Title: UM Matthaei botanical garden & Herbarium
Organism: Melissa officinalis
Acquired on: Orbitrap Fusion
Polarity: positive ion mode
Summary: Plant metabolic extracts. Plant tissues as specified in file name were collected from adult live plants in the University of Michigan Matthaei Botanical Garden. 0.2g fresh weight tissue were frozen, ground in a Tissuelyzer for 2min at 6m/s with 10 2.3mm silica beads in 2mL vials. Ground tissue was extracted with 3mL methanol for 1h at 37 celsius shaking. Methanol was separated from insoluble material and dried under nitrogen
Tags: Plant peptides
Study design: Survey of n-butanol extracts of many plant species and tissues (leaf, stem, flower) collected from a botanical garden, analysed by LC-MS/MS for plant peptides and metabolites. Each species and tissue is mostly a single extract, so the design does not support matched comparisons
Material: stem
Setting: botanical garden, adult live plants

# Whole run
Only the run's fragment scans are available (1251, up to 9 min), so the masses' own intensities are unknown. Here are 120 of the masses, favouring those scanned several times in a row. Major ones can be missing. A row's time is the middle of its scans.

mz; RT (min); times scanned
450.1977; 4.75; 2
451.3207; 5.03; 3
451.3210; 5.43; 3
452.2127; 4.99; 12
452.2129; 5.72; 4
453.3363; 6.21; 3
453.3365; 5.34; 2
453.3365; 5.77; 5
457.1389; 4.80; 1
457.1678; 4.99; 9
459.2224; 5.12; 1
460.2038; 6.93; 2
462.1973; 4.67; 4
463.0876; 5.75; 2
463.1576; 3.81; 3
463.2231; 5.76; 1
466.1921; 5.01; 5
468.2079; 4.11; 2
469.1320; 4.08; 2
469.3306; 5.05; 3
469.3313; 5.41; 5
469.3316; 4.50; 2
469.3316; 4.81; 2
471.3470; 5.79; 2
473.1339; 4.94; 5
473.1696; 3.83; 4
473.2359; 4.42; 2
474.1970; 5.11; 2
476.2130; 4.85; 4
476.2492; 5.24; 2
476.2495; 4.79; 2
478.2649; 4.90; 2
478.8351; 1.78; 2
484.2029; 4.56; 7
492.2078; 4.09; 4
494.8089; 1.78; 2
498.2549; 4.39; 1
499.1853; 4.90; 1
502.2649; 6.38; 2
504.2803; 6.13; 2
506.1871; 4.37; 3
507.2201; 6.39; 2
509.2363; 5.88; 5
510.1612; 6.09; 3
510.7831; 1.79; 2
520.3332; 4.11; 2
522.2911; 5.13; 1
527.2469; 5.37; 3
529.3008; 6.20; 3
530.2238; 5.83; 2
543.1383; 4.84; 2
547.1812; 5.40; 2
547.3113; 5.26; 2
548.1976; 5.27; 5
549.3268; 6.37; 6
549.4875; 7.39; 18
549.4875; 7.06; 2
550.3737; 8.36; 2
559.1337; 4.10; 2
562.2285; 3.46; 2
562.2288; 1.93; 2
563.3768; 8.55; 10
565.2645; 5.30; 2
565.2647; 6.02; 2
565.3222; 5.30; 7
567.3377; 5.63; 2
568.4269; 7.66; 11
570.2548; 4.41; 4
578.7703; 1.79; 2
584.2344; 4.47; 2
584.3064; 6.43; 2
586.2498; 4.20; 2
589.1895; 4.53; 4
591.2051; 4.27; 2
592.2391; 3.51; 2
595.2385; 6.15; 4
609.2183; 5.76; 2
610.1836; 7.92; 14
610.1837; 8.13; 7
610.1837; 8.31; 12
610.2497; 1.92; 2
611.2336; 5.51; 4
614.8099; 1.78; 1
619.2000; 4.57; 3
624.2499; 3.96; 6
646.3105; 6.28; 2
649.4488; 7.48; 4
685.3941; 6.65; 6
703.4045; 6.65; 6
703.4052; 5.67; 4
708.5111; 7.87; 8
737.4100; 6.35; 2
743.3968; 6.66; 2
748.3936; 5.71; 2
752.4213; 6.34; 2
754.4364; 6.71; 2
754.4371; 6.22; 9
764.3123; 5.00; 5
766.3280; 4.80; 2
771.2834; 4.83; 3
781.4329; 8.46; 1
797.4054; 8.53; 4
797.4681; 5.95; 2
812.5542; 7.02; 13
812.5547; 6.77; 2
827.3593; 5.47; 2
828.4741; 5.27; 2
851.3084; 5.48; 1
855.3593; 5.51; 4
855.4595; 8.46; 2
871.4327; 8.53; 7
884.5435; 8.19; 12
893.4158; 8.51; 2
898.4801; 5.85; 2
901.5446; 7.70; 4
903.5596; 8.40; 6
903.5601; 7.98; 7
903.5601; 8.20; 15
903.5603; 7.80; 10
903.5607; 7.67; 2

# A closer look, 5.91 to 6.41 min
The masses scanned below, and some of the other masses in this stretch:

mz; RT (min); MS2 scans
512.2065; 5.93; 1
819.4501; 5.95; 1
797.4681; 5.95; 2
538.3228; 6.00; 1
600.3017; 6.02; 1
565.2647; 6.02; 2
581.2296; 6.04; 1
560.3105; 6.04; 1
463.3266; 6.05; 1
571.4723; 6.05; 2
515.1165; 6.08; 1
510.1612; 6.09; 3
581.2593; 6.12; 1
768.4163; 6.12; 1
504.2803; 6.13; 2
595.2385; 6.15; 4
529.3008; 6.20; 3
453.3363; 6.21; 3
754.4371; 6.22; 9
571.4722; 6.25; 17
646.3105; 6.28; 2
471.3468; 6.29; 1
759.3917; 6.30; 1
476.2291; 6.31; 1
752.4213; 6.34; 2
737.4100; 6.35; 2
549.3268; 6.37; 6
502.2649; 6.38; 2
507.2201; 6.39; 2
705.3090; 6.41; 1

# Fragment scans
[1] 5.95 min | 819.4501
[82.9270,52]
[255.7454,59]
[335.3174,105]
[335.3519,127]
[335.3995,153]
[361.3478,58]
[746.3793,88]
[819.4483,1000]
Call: Ion formula C42H68NaO14+; adduct and structure open. Another ion of the same compound would help confirm this.

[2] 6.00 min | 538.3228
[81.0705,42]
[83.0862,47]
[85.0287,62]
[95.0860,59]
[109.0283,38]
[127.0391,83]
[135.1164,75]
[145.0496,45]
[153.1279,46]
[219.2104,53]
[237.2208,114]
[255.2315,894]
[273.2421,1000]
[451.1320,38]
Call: C25H48NO11+; most likely C25H44O11 as [M+NH4]+. No structure assigned. A better scan would help confirm this. (p = 0.85).
Annotated peaks: m/z 81.0705 C6H9+; m/z 83.0862 C6H11+; m/z 85.0287 C4H5O2+; m/z 95.0860 C7H11+; m/z 127.0391 C6H7O3+; m/z 135.1164 C10H15+; m/z 145.0496 C6H9O4+; m/z 153.1279 C10H17O+; m/z 219.2104 C16H27+; m/z 237.2208 C16H29O+; m/z 255.2315 C16H31O2+; m/z 273.2421 C16H33O3+

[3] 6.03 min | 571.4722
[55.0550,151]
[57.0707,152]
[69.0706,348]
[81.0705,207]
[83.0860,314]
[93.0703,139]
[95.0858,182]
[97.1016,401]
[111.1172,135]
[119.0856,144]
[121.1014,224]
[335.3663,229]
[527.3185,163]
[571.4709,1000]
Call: Best ion formula, uncertain: C37H63O4+.
Annotated peaks: m/z 55.0550 C4H7+; m/z 57.0707 C4H9+; m/z 69.0706 C5H9+; m/z 81.0705 C6H9+; m/z 83.0860 C6H11+; m/z 93.0703 C7H9+; m/z 95.0858 C7H11+; m/z 97.1016 C7H13+; m/z 111.1172 C8H15+; m/z 119.0856 C9H11+; m/z 121.1014 C9H13+; m/z 335.3663 C24H47+; m/z 571.4709 C37H63O4+ precursor

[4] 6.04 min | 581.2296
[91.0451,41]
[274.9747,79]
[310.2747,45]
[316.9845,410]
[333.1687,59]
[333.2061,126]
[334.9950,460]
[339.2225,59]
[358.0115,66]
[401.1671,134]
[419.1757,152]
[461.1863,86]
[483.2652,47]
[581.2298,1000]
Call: Precursor loses C6H10O5 to 419.1757, C6H12O6 to 401.1671.

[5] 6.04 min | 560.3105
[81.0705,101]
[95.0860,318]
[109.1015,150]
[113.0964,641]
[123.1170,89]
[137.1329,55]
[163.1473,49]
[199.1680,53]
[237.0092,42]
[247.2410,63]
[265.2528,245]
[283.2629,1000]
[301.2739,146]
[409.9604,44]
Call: Fragments with one fitting formula: 137.1329 C10H17+, 123.1170 C9H15+, 113.0964 C7H13O+, 109.1015 C8H13+, 95.0860 C7H11+, 81.0705 C6H9+.

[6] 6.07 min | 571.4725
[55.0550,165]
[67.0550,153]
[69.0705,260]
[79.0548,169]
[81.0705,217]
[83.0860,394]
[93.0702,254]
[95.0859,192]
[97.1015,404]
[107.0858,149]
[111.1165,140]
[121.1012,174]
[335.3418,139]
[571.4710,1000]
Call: Best ion formula, uncertain: C37H63O4+.
Annotated peaks: m/z 55.0550 C4H7+; m/z 67.0550 C5H7+; m/z 69.0705 C5H9+; m/z 79.0548 C6H7+; m/z 81.0705 C6H9+; m/z 83.0860 C6H11+; m/z 93.0702 C7H9+; m/z 95.0859 C7H11+; m/z 97.1015 C7H13+; m/z 107.0858 C8H11+; m/z 111.1165 C8H15+; m/z 121.1012 C9H13+; m/z 571.4710 C37H63O4+ precursor

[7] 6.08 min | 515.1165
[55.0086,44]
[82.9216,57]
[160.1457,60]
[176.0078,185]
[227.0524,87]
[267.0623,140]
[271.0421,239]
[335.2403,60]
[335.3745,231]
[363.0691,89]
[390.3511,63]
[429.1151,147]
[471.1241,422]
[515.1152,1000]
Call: C23H24NaO12+; most likely C23H24O12 as [M+Na]+. No structure assigned.

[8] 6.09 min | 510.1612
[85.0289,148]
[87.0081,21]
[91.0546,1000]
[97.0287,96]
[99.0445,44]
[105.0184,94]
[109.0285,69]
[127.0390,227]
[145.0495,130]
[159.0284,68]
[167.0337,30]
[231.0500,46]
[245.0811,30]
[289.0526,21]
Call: Elutes with scan 7, and the two masses fit one molecule, C23H24O12, as [M+Na]+ there and [M+NH4]+ here. That would make the ion C23H28NO12+.
Annotated peaks: m/z 85.0289 C4H5O2+; m/z 91.0546 C7H7+; m/z 97.0287 C5H5O2+; m/z 99.0445 C5H7O2+; m/z 105.0184 C3H5O4+; m/z 109.0285 C6H5O2+; m/z 127.0390 C6H7O3+; m/z 145.0495 C6H9O4+; m/z 159.0284 C6H7O5+; m/z 231.0500 C9H11O7+

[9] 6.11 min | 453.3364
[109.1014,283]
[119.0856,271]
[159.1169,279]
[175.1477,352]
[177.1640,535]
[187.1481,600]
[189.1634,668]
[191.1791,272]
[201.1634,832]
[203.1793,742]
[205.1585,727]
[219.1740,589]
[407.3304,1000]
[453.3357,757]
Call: Ion formula C30H45O3+; adduct and structure open. (p = 1.00). Likely class: Prenol lipids.
Annotated peaks: m/z 109.1014 C8H13+; m/z 119.0856 C9H11+; m/z 159.1169 C12H15+; m/z 175.1477 C13H19+; m/z 177.1640 C13H21+; m/z 187.1481 C14H19+; m/z 189.1634 C14H21+; m/z 191.1791 C14H23+; m/z 201.1634 C15H21+; m/z 203.1793 C15H23+; m/z 205.1585 C14H21O+; m/z 219.1740 C15H23O+; m/z 407.3304 C29H43O+ (CH2O2 lost); m/z 453.3357 C30H45O3+ precursor

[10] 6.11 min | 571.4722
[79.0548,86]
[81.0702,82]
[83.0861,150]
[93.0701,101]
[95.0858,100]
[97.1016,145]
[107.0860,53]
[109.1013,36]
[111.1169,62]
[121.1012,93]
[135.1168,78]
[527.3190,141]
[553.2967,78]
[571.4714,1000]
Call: Best ion formula, uncertain: C37H63O4+.
Annotated peaks: m/z 79.0548 C6H7+; m/z 81.0702 C6H9+; m/z 83.0861 C6H11+; m/z 93.0701 C7H9+; m/z 95.0858 C7H11+; m/z 97.1016 C7H13+; m/z 107.0860 C8H11+; m/z 109.1013 C8H13+; m/z 111.1169 C8H15+; m/z 121.1012 C9H13+; m/z 135.1168 C10H15+; m/z 571.4714 C37H63O4+ precursor

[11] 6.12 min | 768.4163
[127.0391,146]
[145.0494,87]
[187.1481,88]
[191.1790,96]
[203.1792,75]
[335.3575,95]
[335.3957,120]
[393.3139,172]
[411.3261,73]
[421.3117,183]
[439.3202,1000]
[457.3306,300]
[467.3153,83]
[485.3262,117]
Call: [M+NH4]+ of C39H58O14; probably CC1(C)CCC2(C(=O)O)CCC3(C)C(=CCC4C5(C)CC(O)C(O)C(C)(C(=O)OC6OC(COC(=O)CC(=O)O)C(O)C(O)C6O)C5CCC43C)C2C1 or a near isomer. (p = 0.87).
Annotated peaks: m/z 127.0391 C6H7O3+; m/z 145.0494 C6H9O4+; m/z 187.1481 C14H19+; m/z 191.1790 C14H23+; m/z 203.1792 C15H23+; m/z 393.3139 C28H41O+; m/z 411.3261 C28H43O2+; m/z 421.3117 C29H41O2+; m/z 439.3202 C29H43O3+; m/z 457.3306 C29H45O4+; m/z 467.3153 C30H43O4+; m/z 485.3262 C30H45O5+
Chance of each structure for C39H58O14 [M+NH4]+: CC1(C)CCC2(C(=O)O)CCC3(C)C(=CCC4C5(C)CC(O)C(O)C(C)(C(=O)OC6OC(COC(=O)CC(=O)O)C(O)C(O)C6O)C5CCC43C)C2C1 (45%); other (55%)

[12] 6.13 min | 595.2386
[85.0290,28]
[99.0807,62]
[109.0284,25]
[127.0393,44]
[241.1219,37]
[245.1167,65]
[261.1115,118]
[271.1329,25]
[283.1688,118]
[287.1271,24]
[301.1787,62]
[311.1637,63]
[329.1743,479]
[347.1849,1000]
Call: C29H39O13+; most likely C29H38O13 as [M+H]+. No structure assigned. (p = 0.86). Likely class: Prenol lipids.
Annotated peaks: m/z 99.0807 C6H11O+; m/z 127.0393 C6H7O3+; m/z 245.1167 C15H17O3+; m/z 261.1115 C15H17O4+; m/z 283.1688 C19H23O2+; m/z 301.1787 C19H25O3+; m/z 311.1637 C20H23O3+; m/z 329.1743 C20H25O4+; m/z 347.1849 C20H27O5+

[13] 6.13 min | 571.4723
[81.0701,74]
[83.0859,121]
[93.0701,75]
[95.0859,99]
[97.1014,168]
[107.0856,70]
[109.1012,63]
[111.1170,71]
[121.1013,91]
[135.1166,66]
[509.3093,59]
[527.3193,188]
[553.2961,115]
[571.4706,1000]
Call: Ion formula C37H63O4+; adduct and structure open. (p = 0.95). Likely class: Glycerolipids.
Annotated peaks: m/z 81.0701 C6H9+; m/z 83.0859 C6H11+; m/z 93.0701 C7H9+; m/z 95.0859 C7H11+; m/z 97.1014 C7H13+; m/z 107.0856 C8H11+; m/z 109.1012 C8H13+; m/z 111.1170 C8H15+; m/z 121.1013 C9H13+; m/z 135.1166 C10H15+; m/z 571.4706 C37H63O4+ precursor

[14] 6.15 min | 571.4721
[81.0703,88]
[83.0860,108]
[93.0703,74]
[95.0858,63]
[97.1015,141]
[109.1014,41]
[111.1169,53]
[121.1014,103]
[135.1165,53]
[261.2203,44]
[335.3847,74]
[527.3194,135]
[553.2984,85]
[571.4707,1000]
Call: Best ion formula, uncertain: C37H63O4+.
Annotated peaks: m/z 81.0703 C6H9+; m/z 83.0860 C6H11+; m/z 93.0703 C7H9+; m/z 95.0858 C7H11+; m/z 97.1015 C7H13+; m/z 109.1014 C8H13+; m/z 111.1169 C8H15+; m/z 121.1014 C9H13+; m/z 135.1165 C10H15+; m/z 261.2203 C18H29O+; m/z 571.4707 C37H63O4+ precursor

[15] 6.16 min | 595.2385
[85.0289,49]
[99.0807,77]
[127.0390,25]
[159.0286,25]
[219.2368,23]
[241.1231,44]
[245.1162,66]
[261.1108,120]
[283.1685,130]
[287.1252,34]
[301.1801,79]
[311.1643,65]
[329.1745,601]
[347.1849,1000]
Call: C29H39O13+; most likely C29H38O13 as [M+H]+. No structure assigned. (p = 0.86). Likely class: Prenol lipids.
Annotated peaks: m/z 85.0289 C4H5O2+; m/z 99.0807 C6H11O+; m/z 241.1231 C16H17O2+; m/z 245.1162 C15H17O3+; m/z 283.1685 C19H23O2+; m/z 301.1801 C19H25O3+; m/z 311.1643 C20H23O3+; m/z 329.1745 C20H25O4+; m/z 347.1849 C20H27O5+

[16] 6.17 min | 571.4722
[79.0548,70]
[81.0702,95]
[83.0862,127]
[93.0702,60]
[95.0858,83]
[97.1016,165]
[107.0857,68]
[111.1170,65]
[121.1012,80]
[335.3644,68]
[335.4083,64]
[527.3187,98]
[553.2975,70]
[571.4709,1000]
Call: Best ion formula, uncertain: C37H63O4+.
Annotated peaks: m/z 79.0548 C6H7+; m/z 81.0702 C6H9+; m/z 83.0862 C6H11+; m/z 93.0702 C7H9+; m/z 95.0858 C7H11+; m/z 97.1016 C7H13+; m/z 107.0857 C8H11+; m/z 111.1170 C8H15+; m/z 121.1012 C9H13+; m/z 571.4709 C37H63O4+ precursor

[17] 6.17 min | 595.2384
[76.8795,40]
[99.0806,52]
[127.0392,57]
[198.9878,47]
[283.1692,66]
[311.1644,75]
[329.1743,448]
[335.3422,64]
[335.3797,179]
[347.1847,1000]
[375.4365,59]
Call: C29H39O13+; most likely C29H38O13 as [M+H]+. No structure assigned. (p = 0.83). Likely class: Prenol lipids.
Annotated peaks: m/z 99.0806 C6H11O+; m/z 127.0392 C6H7O3+; m/z 283.1692 C19H23O2+; m/z 311.1644 C20H23O3+; m/z 329.1743 C20H25O4+; m/z 347.1847 C20H27O5+

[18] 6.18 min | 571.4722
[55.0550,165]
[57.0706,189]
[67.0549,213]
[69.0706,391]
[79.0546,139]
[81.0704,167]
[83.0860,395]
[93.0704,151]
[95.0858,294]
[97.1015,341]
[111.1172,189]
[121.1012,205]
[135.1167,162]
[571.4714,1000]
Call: Best ion formula, uncertain: C37H63O4+.
Annotated peaks: m/z 55.0550 C4H7+; m/z 57.0706 C4H9+; m/z 67.0549 C5H7+; m/z 69.0706 C5H9+; m/z 79.0546 C6H7+; m/z 81.0704 C6H9+; m/z 83.0860 C6H11+; m/z 93.0704 C7H9+; m/z 95.0858 C7H11+; m/z 97.1015 C7H13+; m/z 111.1172 C8H15+; m/z 121.1012 C9H13+; m/z 135.1167 C10H15+; m/z 571.4714 C37H63O4+ precursor

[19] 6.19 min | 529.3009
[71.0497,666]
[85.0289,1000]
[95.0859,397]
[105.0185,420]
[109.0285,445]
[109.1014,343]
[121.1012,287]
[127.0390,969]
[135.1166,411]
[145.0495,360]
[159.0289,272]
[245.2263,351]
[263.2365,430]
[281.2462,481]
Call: C27H45O10+; most likely C27H44O10 as [M+H]+. No structure assigned. (p = 0.83).
Annotated peaks: m/z 71.0497 C4H7O+; m/z 85.0289 C4H5O2+; m/z 95.0859 C7H11+; m/z 105.0185 C3H5O4+; m/z 109.0285 C6H5O2+; m/z 109.1014 C8H13+; m/z 121.1012 C9H13+; m/z 127.0390 C6H7O3+; m/z 135.1166 C10H15+; m/z 145.0495 C6H9O4+; m/z 159.0289 C6H7O5+; m/z 245.2263 C18H29+; m/z 263.2365 C18H31O+

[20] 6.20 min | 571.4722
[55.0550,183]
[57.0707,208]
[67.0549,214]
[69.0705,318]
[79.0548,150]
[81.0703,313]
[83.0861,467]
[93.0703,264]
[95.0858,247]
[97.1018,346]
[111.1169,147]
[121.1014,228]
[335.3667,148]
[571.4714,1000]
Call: Best ion formula, uncertain: C37H63O4+.
Annotated peaks: m/z 55.0550 C4H7+; m/z 57.0707 C4H9+; m/z 67.0549 C5H7+; m/z 69.0705 C5H9+; m/z 79.0548 C6H7+; m/z 81.0703 C6H9+; m/z 83.0861 C6H11+; m/z 93.0703 C7H9+; m/z 95.0858 C7H11+; m/z 97.1018 C7H13+; m/z 111.1169 C8H15+; m/z 121.1014 C9H13+; m/z 335.3667 C24H47+; m/z 571.4714 C37H63O4+ precursor

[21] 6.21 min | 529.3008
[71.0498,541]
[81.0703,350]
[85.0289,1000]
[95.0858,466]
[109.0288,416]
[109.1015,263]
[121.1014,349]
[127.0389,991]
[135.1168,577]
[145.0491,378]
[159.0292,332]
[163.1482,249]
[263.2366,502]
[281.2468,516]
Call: C27H45O10+; most likely C27H44O10 as [M+H]+. No structure assigned. (p = 0.83).
Annotated peaks: m/z 71.0498 C4H7O+; m/z 81.0703 C6H9+; m/z 85.0289 C4H5O2+; m/z 95.0858 C7H11+; m/z 109.0288 C6H5O2+; m/z 109.1015 C8H13+; m/z 121.1014 C9H13+; m/z 127.0389 C6H7O3+; m/z 135.1168 C10H15+; m/z 145.0491 C6H9O4+; m/z 159.0292 C6H7O5+; m/z 163.1482 C12H19+; m/z 263.2366 C18H31O+; m/z 281.2468 C18H33O2+

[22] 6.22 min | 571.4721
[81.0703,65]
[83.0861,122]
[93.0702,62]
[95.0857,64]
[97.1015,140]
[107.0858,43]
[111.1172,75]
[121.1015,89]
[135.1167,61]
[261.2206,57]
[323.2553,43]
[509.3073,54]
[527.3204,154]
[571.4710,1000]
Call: Ion formula C37H63O4+; adduct and structure open. (p = 0.95). Likely class: Glycerolipids.
Annotated peaks: m/z 81.0703 C6H9+; m/z 83.0861 C6H11+; m/z 93.0702 C7H9+; m/z 95.0857 C7H11+; m/z 97.1015 C7H13+; m/z 107.0858 C8H11+; m/z 111.1172 C8H15+; m/z 121.1015 C9H13+; m/z 135.1167 C10H15+; m/z 261.2206 C18H29O+; m/z 571.4710 C37H63O4+ precursor

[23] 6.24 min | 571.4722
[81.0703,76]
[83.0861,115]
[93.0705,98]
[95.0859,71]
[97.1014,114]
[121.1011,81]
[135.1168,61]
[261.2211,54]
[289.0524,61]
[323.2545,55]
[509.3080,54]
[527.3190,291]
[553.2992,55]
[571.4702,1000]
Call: Ion formula C37H63O4+; adduct and structure open. (p = 0.95). Likely class: Glycerolipids.
Annotated peaks: m/z 81.0703 C6H9+; m/z 83.0861 C6H11+; m/z 93.0705 C7H9+; m/z 95.0859 C7H11+; m/z 97.1014 C7H13+; m/z 121.1011 C9H13+; m/z 135.1168 C10H15+; m/z 261.2211 C18H29O+; m/z 571.4702 C37H63O4+ precursor

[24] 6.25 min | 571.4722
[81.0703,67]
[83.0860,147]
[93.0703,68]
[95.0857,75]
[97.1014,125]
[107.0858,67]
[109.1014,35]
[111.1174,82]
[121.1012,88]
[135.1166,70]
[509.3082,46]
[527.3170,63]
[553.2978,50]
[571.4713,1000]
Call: Best ion formula, uncertain: C37H63O4+.
Annotated peaks: m/z 81.0703 C6H9+; m/z 83.0860 C6H11+; m/z 93.0703 C7H9+; m/z 95.0857 C7H11+; m/z 97.1014 C7H13+; m/z 107.0858 C8H11+; m/z 109.1014 C8H13+; m/z 111.1174 C8H15+; m/z 121.1012 C9H13+; m/z 135.1166 C10H15+; m/z 571.4713 C37H63O4+ precursor

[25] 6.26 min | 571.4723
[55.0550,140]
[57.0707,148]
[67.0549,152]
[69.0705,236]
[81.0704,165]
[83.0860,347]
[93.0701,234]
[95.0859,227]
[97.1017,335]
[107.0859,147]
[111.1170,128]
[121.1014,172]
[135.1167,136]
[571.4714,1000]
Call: Best ion formula, uncertain: C37H63O4+.
Annotated peaks: m/z 55.0550 C4H7+; m/z 57.0707 C4H9+; m/z 67.0549 C5H7+; m/z 69.0705 C5H9+; m/z 81.0704 C6H9+; m/z 83.0860 C6H11+; m/z 93.0701 C7H9+; m/z 95.0859 C7H11+; m/z 97.1017 C7H13+; m/z 107.0859 C8H11+; m/z 111.1170 C8H15+; m/z 121.1014 C9H13+; m/z 135.1167 C10H15+; m/z 571.4714 C37H63O4+ precursor

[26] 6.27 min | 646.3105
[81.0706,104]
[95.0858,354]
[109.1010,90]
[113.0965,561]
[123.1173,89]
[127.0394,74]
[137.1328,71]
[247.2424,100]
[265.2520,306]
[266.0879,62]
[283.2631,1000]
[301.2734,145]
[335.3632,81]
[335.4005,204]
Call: Fragments with one fitting formula: 137.1328 C10H17+, 127.0394 C6H7O3+, 123.1173 C9H15+, 113.0965 C7H13O+, 109.1010 C8H13+, 95.0858 C7H11+, 81.0706 C6H9+.

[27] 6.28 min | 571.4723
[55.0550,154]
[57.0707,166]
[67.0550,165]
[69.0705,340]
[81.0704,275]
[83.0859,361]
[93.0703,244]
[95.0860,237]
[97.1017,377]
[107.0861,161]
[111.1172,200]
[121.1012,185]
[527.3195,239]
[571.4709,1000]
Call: Best ion formula, uncertain: C37H63O4+.
Annotated peaks: m/z 55.0550 C4H7+; m/z 57.0707 C4H9+; m/z 67.0550 C5H7+; m/z 69.0705 C5H9+; m/z 81.0704 C6H9+; m/z 83.0859 C6H11+; m/z 93.0703 C7H9+; m/z 95.0860 C7H11+; m/z 97.1017 C7H13+; m/z 107.0861 C8H11+; m/z 111.1172 C8H15+; m/z 121.1012 C9H13+; m/z 571.4709 C37H63O4+ precursor

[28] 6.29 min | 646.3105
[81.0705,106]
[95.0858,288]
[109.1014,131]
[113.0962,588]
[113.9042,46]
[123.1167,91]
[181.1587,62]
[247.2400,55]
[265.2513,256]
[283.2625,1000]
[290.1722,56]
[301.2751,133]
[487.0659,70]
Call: Fragments with one fitting formula: 123.1167 C9H15+, 113.0962 C7H13O+, 109.1014 C8H13+, 95.0858 C7H11+, 81.0705 C6H9+.

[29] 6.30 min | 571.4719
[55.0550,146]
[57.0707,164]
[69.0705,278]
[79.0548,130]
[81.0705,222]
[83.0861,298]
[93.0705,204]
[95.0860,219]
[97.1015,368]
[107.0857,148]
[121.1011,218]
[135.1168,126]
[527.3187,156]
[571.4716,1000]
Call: Best ion formula, uncertain: C37H63O4+.
Annotated peaks: m/z 55.0550 C4H7+; m/z 57.0707 C4H9+; m/z 69.0705 C5H9+; m/z 79.0548 C6H7+; m/z 81.0705 C6H9+; m/z 83.0861 C6H11+; m/z 93.0705 C7H9+; m/z 95.0860 C7H11+; m/z 97.1015 C7H13+; m/z 107.0857 C8H11+; m/z 121.1011 C9H13+; m/z 135.1168 C10H15+; m/z 571.4716 C37H63O4+ precursor

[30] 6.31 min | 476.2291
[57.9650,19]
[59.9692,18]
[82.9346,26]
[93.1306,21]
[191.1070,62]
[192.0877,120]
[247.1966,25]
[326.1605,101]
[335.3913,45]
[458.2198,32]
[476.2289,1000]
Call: Precursor loses H2O to 458.2198. Tentative formulas, best first: C25H34NO8+, score 0.84. The first would be C25H33NO8 as [M+H]+. Assuming C25H34NO8+: assigned ions: 458.2198 C25H32NO7+, 326.1605 C16H24NO6+, 192.0877 C7H14NO5+, 191.1070 C12H15O2+.

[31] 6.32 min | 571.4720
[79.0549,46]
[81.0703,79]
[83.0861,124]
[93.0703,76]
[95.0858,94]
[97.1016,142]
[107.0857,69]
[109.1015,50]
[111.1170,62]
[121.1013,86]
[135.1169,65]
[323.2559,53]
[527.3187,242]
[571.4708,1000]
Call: Ion formula C37H63O4+; adduct and structure open. (p = 0.95). Likely class: Glycerolipids.
Annotated peaks: m/z 79.0549 C6H7+; m/z 81.0703 C6H9+; m/z 83.0861 C6H11+; m/z 93.0703 C7H9+; m/z 95.0858 C7H11+; m/z 97.1016 C7H13+; m/z 107.0857 C8H11+; m/z 109.1015 C8H13+; m/z 111.1170 C8H15+; m/z 121.1013 C9H13+; m/z 135.1169 C10H15+; m/z 571.4708 C37H63O4+ precursor

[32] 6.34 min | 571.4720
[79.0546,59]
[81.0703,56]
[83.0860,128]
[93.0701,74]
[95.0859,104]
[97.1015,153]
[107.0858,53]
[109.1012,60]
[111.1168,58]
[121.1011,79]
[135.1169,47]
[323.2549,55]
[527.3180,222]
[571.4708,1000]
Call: Ion formula C37H63O4+; adduct and structure open. (p = 0.95). Likely class: Glycerolipids.
Annotated peaks: m/z 79.0546 C6H7+; m/z 81.0703 C6H9+; m/z 83.0860 C6H11+; m/z 93.0701 C7H9+; m/z 95.0859 C7H11+; m/z 97.1015 C7H13+; m/z 107.0858 C8H11+; m/z 109.1012 C8H13+; m/z 111.1168 C8H15+; m/z 121.1011 C9H13+; m/z 135.1169 C10H15+; m/z 571.4708 C37H63O4+ precursor

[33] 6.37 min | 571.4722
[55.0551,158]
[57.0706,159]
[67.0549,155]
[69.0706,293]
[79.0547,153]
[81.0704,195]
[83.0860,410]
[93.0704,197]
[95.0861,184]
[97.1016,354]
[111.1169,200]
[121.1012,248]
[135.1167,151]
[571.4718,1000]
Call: Best ion formula, uncertain: C37H63O4+.
Annotated peaks: m/z 55.0551 C4H7+; m/z 57.0706 C4H9+; m/z 67.0549 C5H7+; m/z 69.0706 C5H9+; m/z 79.0547 C6H7+; m/z 81.0704 C6H9+; m/z 83.0860 C6H11+; m/z 93.0704 C7H9+; m/z 95.0861 C7H11+; m/z 97.1016 C7H13+; m/z 111.1169 C8H15+; m/z 121.1012 C9H13+; m/z 135.1167 C10H15+; m/z 571.4718 C37H63O4+ precursor

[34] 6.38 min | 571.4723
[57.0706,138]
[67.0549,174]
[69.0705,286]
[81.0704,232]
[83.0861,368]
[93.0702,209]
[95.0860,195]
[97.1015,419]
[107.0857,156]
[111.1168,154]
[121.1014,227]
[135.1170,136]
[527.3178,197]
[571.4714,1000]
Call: Best ion formula, uncertain: C37H63O4+.
Annotated peaks: m/z 57.0706 C4H9+; m/z 67.0549 C5H7+; m/z 69.0705 C5H9+; m/z 81.0704 C6H9+; m/z 83.0861 C6H11+; m/z 93.0702 C7H9+; m/z 95.0860 C7H11+; m/z 97.1015 C7H13+; m/z 107.0857 C8H11+; m/z 111.1168 C8H15+; m/z 121.1014 C9H13+; m/z 135.1170 C10H15+; m/z 571.4714 C37H63O4+ precursor

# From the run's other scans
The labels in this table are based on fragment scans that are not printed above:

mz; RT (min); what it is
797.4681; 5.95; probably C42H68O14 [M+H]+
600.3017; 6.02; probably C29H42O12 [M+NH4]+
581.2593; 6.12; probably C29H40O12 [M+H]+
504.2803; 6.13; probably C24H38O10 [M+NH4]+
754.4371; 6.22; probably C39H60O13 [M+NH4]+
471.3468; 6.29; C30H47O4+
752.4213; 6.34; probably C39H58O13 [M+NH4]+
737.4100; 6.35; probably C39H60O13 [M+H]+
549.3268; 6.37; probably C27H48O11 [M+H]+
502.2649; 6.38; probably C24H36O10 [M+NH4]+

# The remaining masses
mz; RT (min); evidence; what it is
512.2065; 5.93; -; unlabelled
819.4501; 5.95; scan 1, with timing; probably [M+Na]+ of the molecule that gives 797.4681 (C42H68O14)
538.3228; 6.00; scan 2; probably C25H44O11 [M+NH4]+
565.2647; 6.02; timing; probably [M+H-H2O]+ of the molecule that gives 600.3017 (C29H42O12)
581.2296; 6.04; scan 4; unlabelled
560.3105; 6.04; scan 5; unlabelled
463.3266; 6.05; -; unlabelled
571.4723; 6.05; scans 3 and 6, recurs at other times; tentatively C37H63O4+ (perhaps background, or a peak's tail)
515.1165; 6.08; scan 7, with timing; probably [M+Na]+ of the molecule that gives 510.1612 (C23H24O12)
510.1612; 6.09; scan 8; probably C23H24O12 [M+NH4]+
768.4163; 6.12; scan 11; likely CC1(C)CCC2(C(=O)O)CCC3(C)C(=CCC4C5(C)CC(O)C(O)C(C)(C(=O)OC6OC(COC(=O)CC(=O)O)C(O)C(O)C6O)C5CCC43C)C2C1 or an isomer, C39H58O14 [M+NH4]+
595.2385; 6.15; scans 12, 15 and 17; probably C29H38O13 [M+H]+
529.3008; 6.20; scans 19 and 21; probably C27H44O10 [M+H]+
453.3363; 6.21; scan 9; C30H45O3+
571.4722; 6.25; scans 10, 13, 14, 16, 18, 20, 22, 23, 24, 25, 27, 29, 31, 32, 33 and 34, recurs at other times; tentatively C37H63O4+ (perhaps background, or a peak's tail)
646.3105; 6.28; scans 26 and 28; unlabelled
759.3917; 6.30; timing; probably [M+Na]+ of the molecule that gives 737.4100 (C39H60O13)
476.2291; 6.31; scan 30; unlabelled
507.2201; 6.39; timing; probably [M+Na]+ of the molecule that gives 502.2649 (C24H36O10)
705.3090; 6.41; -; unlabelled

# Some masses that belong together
- At 5.95 min, 2 masses probably come from one molecule, C42H68O14: 797.4681 [M+H]+ and 819.4501 [M+Na]+.
- At 6.02 min, 2 masses probably come from one molecule, C29H42O12: 600.3017 [M+NH4]+ and 565.2647 [M+H-H2O]+.
- At 6.09 min, 2 masses probably come from one molecule, C23H24O12: 510.1612 [M+NH4]+ and 515.1165 [M+Na]+.
- At 6.35 min, 2 masses probably come from one molecule, C39H60O13: 737.4100 [M+H]+ and 759.3917 [M+Na]+.
- At 6.38 min, 2 masses probably come from one molecule, C24H36O10: 502.2649 [M+NH4]+ and 507.2201 [M+Na]+.